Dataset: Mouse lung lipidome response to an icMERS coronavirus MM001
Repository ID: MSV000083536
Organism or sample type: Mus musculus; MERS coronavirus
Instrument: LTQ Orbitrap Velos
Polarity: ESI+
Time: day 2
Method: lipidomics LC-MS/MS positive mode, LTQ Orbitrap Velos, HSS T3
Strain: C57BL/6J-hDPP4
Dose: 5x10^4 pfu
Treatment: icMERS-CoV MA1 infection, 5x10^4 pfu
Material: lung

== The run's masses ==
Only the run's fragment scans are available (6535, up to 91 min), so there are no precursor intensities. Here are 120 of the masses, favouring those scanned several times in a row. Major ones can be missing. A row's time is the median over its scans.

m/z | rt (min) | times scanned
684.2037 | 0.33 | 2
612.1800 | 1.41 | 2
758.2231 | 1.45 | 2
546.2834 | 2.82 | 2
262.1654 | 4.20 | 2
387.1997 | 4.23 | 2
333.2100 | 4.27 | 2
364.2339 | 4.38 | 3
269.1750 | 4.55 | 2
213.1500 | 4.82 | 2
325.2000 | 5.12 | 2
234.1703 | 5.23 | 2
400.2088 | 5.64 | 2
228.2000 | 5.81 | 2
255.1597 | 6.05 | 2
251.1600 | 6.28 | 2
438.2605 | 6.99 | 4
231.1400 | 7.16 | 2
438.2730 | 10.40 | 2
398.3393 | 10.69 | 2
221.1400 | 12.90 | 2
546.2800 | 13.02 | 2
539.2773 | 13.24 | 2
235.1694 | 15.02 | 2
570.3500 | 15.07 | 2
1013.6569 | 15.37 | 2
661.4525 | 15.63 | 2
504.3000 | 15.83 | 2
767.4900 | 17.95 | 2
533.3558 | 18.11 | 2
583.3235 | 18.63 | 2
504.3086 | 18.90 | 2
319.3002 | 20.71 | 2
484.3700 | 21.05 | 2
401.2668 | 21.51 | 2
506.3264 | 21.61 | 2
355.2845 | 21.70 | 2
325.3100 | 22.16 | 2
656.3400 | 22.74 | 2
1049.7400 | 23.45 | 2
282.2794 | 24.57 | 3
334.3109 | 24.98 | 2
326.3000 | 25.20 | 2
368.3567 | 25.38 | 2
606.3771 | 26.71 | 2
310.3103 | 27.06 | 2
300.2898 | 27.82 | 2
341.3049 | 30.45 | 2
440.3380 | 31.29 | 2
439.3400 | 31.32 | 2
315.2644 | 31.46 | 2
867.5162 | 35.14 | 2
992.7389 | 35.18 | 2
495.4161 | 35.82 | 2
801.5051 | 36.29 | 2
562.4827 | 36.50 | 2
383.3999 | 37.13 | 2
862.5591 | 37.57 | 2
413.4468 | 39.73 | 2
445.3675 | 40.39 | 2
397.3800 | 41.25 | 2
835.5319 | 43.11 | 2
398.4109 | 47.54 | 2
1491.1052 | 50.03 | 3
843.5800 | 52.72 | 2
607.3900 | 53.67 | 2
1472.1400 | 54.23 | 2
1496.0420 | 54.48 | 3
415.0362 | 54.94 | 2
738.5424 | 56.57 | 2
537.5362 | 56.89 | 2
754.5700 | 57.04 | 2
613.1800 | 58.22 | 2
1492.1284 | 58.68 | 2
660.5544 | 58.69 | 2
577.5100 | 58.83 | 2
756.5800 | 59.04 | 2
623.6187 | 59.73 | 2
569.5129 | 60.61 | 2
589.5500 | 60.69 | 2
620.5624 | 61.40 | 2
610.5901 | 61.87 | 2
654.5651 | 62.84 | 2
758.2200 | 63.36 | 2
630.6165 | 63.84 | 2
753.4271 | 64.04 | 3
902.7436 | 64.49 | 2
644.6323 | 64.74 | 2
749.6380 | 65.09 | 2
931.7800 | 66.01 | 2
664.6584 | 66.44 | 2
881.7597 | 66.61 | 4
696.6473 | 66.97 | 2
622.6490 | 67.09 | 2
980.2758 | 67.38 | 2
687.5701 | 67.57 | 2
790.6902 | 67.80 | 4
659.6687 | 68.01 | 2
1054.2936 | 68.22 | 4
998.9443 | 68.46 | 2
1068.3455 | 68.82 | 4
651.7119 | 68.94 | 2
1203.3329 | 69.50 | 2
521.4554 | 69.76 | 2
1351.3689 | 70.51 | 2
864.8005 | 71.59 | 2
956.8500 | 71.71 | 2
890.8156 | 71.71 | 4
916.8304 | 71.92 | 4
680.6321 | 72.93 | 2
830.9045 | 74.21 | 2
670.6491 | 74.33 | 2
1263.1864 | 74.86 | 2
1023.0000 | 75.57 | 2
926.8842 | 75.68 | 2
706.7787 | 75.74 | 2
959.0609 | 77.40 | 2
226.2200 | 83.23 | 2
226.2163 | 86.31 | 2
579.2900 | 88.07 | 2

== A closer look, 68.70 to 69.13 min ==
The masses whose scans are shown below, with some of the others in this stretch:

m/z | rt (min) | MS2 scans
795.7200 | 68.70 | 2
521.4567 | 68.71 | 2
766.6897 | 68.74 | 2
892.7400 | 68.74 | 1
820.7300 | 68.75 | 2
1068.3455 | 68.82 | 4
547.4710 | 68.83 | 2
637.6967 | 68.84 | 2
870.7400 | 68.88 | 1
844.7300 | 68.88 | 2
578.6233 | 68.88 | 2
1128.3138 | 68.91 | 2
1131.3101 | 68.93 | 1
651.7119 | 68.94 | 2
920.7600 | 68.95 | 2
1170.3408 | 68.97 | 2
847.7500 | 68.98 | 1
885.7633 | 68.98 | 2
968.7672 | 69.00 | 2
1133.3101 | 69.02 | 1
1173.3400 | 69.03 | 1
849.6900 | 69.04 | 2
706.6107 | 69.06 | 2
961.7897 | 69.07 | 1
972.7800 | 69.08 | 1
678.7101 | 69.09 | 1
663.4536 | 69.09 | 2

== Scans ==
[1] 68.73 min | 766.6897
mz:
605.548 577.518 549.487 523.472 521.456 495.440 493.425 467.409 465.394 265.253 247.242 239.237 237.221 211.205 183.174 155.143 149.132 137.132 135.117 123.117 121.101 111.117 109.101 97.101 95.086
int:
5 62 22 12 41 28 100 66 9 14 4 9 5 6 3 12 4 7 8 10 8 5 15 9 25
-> Lipid: TG 44:1 (C47H88O6, [M+NH4]+). Sum composition; the individual chains are not resolved.
Peak formulas, by exact mass: m/z 95.086 C7H11+; m/z 97.101 C7H13+; m/z 109.101 C8H13+; m/z 111.117 C8H15+; m/z 121.101 C9H13+; m/z 123.117 C9H15+; m/z 135.117 C10H15+; m/z 137.132 C10H17+; m/z 155.143 C10H19O+; m/z 211.205 C14H27O+; m/z 237.221 C16H29O+; m/z 239.237 C16H31O+; m/z 265.253 C18H33O+; m/z 465.394 C29H53O4+; m/z 467.409 C29H55O4+; m/z 493.425 C31H57O4+; m/z 495.440 C31H59O4+; m/z 521.456 C33H61O4+; m/z 523.472 C33H63O4+; m/z 549.487 C35H65O4+; m/z 577.518 C37H69O4+; m/z 605.548 C39H73O4+

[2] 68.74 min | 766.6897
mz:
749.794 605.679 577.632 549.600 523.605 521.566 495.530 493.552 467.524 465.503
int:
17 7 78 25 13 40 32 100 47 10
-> Best ion formula, uncertain: C47H92NO6+.

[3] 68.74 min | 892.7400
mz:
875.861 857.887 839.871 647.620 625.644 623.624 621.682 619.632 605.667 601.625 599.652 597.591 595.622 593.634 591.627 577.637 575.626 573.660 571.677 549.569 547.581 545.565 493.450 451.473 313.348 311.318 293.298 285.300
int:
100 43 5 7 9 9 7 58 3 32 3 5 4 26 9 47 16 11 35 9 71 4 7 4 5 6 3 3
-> Best ion formula, uncertain: C57H98NO6+.

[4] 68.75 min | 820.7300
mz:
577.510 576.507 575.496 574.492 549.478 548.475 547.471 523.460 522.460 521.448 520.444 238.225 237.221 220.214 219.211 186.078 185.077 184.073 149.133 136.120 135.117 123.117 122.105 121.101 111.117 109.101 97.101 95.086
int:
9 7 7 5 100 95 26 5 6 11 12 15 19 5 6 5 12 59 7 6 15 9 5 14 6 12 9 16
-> Low-mass fragments fit 149.133 C11H17+, 135.117 C10H15+, 123.117 C9H15+, 121.101 C9H13+, 111.117 C8H15+, 109.101 C8H13+, 97.101 C7H13+, 95.086 C7H11+.

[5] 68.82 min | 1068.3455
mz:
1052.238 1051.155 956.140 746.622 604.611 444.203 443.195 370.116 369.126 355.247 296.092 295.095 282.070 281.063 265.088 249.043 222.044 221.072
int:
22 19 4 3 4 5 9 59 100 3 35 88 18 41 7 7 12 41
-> Reads as siloxane background ion. This scan alone may not settle the call. Estimated probability 0.93.

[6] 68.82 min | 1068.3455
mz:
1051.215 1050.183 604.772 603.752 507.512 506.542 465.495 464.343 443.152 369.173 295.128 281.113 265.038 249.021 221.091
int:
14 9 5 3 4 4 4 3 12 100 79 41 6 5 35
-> Reads as siloxane background ion. This scan alone may not settle the call. Estimated probability 0.93.

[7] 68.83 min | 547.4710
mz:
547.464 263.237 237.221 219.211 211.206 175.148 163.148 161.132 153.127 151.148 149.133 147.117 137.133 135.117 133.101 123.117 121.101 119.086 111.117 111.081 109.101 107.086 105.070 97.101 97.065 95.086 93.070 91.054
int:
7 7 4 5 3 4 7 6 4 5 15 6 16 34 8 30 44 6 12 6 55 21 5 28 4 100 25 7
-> C35H63O4+; most likely C35H64O5 as [M+H-H2O]+. No structure assigned. Estimated probability 0.92.
Peak formulas, by exact mass: m/z 91.054 C7H7+; m/z 93.070 C7H9+; m/z 95.086 C7H11+; m/z 97.065 C6H9O+; m/z 97.101 C7H13+; m/z 105.070 C8H9+; m/z 107.086 C8H11+; m/z 109.101 C8H13+; m/z 111.081 C7H11O+; m/z 111.117 C8H15+; m/z 119.086 C9H11+; m/z 121.101 C9H13+; m/z 123.117 C9H15+; m/z 133.101 C10H13+; m/z 135.117 C10H15+; m/z 137.133 C10H17+; m/z 147.117 C11H15+; m/z 149.133 C11H17+; m/z 151.148 C11H19+; m/z 161.132 C12H17+; m/z 163.148 C12H19+; m/z 175.148 C13H19+; m/z 219.211 C16H27+; m/z 237.221 C16H29O+; m/z 263.237 C18H31O+

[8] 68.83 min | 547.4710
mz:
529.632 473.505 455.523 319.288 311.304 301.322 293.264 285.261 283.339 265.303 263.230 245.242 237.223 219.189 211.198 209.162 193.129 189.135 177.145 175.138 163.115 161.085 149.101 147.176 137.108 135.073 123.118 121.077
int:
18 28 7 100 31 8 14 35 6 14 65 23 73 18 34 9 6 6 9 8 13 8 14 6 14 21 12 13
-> Ion formula C35H63O4+; adduct and structure open. This scan alone may not settle the call.

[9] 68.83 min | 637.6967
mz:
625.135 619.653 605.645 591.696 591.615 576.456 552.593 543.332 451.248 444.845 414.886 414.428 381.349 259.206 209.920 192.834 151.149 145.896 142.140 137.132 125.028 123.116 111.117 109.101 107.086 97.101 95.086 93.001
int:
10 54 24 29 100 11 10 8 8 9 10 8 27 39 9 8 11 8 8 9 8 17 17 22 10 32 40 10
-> Precursor loses CH2O2 to 591.696. Low-mass fragments fit 151.149 C11H19+, 111.117 C8H15+, 109.101 C8H13+, 107.086 C8H11+, 97.101 C7H13+, 95.086 C7H11+.

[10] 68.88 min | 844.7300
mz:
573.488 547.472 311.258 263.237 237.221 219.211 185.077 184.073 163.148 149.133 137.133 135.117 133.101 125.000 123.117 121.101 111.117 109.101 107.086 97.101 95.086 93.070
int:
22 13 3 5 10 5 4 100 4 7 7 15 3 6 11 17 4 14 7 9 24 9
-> Low-mass fragments fit 149.133 C11H17+, 137.133 C10H17+, 135.117 C10H15+, 123.117 C9H15+, 121.101 C9H13+, 109.101 C8H13+, 107.086 C8H11+, 97.101 C7H13+, 95.086 C7H11+, 93.070 C7H9+.

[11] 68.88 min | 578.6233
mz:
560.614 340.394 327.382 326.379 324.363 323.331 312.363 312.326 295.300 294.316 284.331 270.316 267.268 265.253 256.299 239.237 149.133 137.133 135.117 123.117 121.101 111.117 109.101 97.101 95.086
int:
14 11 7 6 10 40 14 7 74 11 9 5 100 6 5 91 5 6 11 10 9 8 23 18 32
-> Ion formula C39H80NO+; adduct and structure open. Estimated probability 0.91.
Peak formulas, by exact mass: m/z 95.086 C7H11+; m/z 97.101 C7H13+; m/z 109.101 C8H13+; m/z 111.117 C8H15+; m/z 121.101 C9H13+; m/z 123.117 C9H15+; m/z 135.117 C10H15+; m/z 137.133 C10H17+; m/z 149.133 C11H17+; m/z 239.237 C16H31O+; m/z 256.299 C17H38N+; m/z 265.253 C18H33O+; m/z 267.268 C18H35O+; m/z 270.316 C18H40N+; m/z 284.331 C19H42N+; m/z 294.316 C20H40N+; m/z 295.300 C20H39O+; m/z 312.326 C20H42NO+; m/z 312.363 C21H46N+; m/z 323.331 C22H43O+; m/z 324.363 C22H46N+; m/z 326.379 C22H48N+; m/z 340.394 C23H50N+; m/z 560.614 C39H78N+

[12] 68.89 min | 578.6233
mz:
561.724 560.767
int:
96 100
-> Best ion formula, uncertain: C39H80NO+. This scan alone may not settle the call.

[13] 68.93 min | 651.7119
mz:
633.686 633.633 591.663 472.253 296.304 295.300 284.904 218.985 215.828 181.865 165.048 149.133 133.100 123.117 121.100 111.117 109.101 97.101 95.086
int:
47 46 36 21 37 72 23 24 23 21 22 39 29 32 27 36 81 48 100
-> Low-mass fragments fit 149.133 C11H17+, 123.117 C9H15+, 111.117 C8H15+, 109.101 C8H13+, 97.101 C7H13+, 95.086 C7H11+.

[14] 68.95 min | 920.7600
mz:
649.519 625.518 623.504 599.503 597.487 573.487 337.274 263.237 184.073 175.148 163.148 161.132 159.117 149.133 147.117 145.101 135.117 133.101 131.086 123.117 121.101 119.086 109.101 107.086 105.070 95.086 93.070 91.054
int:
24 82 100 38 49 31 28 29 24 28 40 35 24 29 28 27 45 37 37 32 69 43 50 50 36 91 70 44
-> Best ion formula, uncertain: C59H102NO6+.
Peak formulas, by exact mass: m/z 91.054 C7H7+; m/z 93.070 C7H9+; m/z 95.086 C7H11+; m/z 105.070 C8H9+; m/z 107.086 C8H11+; m/z 109.101 C8H13+; m/z 119.086 C9H11+; m/z 121.101 C9H13+; m/z 123.117 C9H15+; m/z 131.086 C10H11+; m/z 133.101 C10H13+; m/z 135.117 C10H15+; m/z 145.101 C11H13+; m/z 147.117 C11H15+; m/z 149.133 C11H17+; m/z 159.117 C12H15+; m/z 161.132 C12H17+; m/z 163.148 C12H19+; m/z 175.148 C13H19+; m/z 263.237 C18H31O+; m/z 337.274 C21H37O3+; m/z 573.487 C37H65O4+; m/z 597.487 C39H65O4+; m/z 599.503 C39H67O4+; m/z 623.504 C41H67O4+; m/z 625.518 C41H69O4+; m/z 649.519 C43H69O4+

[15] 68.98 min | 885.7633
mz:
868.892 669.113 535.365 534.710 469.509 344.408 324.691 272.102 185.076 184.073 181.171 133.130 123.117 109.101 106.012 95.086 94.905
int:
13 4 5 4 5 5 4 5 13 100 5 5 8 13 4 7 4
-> Low-mass fragments fit 123.117 C9H15+, 109.101 C8H13+, 95.086 C7H11+.

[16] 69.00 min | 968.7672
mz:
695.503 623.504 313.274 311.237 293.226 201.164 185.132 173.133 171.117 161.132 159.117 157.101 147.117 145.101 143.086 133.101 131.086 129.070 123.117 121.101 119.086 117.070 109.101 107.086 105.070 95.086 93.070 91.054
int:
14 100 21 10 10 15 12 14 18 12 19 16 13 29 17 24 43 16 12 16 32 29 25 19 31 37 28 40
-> Level 3: TG 60:12 | C63H98O6 | [M+NH4]+.
Peak formulas, by exact mass: m/z 91.054 C7H7+; m/z 93.070 C7H9+; m/z 95.086 C7H11+; m/z 105.070 C8H9+; m/z 107.086 C8H11+; m/z 109.101 C8H13+; m/z 117.070 C9H9+; m/z 119.086 C9H11+; m/z 121.101 C9H13+; m/z 123.117 C9H15+; m/z 129.070 C10H9+; m/z 131.086 C10H11+; m/z 133.101 C10H13+; m/z 143.086 C11H11+; m/z 145.101 C11H13+; m/z 147.117 C11H15+; m/z 157.101 C12H13+; m/z 159.117 C12H15+; m/z 161.132 C12H17+; m/z 171.117 C13H15+; m/z 173.133 C13H17+; m/z 185.132 C14H17+; m/z 201.164 C15H21+; m/z 293.226 C22H29+; m/z 311.237 C22H31O+; m/z 313.274 C19H37O3+; m/z 623.504 C41H67O4+; m/z 695.503 C47H67O4+

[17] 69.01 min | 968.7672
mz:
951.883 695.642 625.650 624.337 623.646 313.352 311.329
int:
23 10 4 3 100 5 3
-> C63H102NO6+; most likely C63H98O6 as [M+NH4]+. No structure assigned. Estimated probability 0.71.
Peak formulas, by exact mass: m/z 623.646 C45H83+

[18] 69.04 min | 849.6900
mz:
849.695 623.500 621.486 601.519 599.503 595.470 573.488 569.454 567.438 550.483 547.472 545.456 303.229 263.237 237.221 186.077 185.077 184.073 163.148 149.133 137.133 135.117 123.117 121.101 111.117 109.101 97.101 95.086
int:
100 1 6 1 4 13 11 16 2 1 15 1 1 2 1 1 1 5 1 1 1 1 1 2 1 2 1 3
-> Low-mass fragments fit 135.117 C10H15+, 123.117 C9H15+, 121.101 C9H13+, 109.101 C8H13+, 95.086 C7H11+.

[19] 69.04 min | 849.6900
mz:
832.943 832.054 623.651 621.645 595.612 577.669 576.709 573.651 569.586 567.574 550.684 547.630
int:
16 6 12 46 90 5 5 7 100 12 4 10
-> Best ion formula, uncertain: C53H94NaO6+.
Peak formulas, by exact mass: m/z 567.574 C37H75O3+; m/z 569.586 C37H77O3+; m/z 577.669 C41H85+

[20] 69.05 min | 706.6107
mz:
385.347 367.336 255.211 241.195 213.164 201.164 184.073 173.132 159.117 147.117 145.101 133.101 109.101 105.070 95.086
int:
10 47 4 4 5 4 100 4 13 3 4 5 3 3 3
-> A weak lead: PC O-32:0, C40H84NO6P, [M+H]+. Estimated probability 0.56.
Peak formulas, by exact mass: m/z 133.101 C10H13+; m/z 145.101 C11H13+; m/z 159.117 C12H15+; m/z 184.073 C5H15NO4P+; m/z 213.164 C16H21+; m/z 367.336 C27H43+; m/z 385.347 C27H45O+

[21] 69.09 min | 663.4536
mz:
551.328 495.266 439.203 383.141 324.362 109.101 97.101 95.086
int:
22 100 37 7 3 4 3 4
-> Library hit: Tris(2,4-di-tert-butylphenyl)phosphate; C42H63O4P; [M+H]+; c1(OP(=O)(Oc2ccc(C(C)(C)C)cc2C(C)(C)C)Oc2ccc(C(C)(C)C)cc2C(C)(C)C)ccc(C(C)(C)C)cc1C(C)(C)C.
Peak formulas, by exact mass: m/z 383.141 C22H24O4P+; m/z 439.203 C26H32O4P+; m/z 495.266 C30H40O4P+; m/z 551.328 C34H48O4P+

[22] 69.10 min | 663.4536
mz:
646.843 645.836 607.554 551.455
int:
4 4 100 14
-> Ion formula C42H64O4P+; adduct and structure open. This scan alone may not settle the call. Some main peaks are unassigned, so the spectrum may be mixed.

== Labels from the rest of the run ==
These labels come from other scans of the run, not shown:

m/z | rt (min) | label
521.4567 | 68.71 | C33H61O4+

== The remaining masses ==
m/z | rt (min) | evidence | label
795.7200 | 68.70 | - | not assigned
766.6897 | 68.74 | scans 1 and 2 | TG 44:1, C47H88O6 [M+NH4]+
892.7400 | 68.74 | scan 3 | tentatively C57H98NO6+
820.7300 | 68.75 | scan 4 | not assigned
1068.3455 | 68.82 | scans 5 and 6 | probably a siloxane background ion
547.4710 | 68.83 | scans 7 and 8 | probably C35H64O5 [M+H-H2O]+
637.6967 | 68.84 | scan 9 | not assigned
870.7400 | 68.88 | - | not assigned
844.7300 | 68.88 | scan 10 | not assigned
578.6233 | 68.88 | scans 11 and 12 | C39H80NO+
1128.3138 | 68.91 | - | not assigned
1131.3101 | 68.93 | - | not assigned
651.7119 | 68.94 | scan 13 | not assigned
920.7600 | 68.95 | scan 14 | tentatively C59H102NO6+
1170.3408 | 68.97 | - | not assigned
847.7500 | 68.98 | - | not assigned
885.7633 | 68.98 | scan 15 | not assigned
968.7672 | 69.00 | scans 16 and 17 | TG 60:12, C63H98O6 [M+NH4]+
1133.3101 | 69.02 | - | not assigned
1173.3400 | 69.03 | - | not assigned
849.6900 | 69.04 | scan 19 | tentatively C53H94NaO6+
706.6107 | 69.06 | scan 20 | tentatively PC O-32:0, C40H84NO6P [M+H]+
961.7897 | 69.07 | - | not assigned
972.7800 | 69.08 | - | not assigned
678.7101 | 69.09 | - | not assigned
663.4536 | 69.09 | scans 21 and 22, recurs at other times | putatively Tris(2,4-di-tert-butylphenyl)phosphate, C42H63O4P [M+H]+, usually a lab contaminant (perhaps background, or a peak's tail)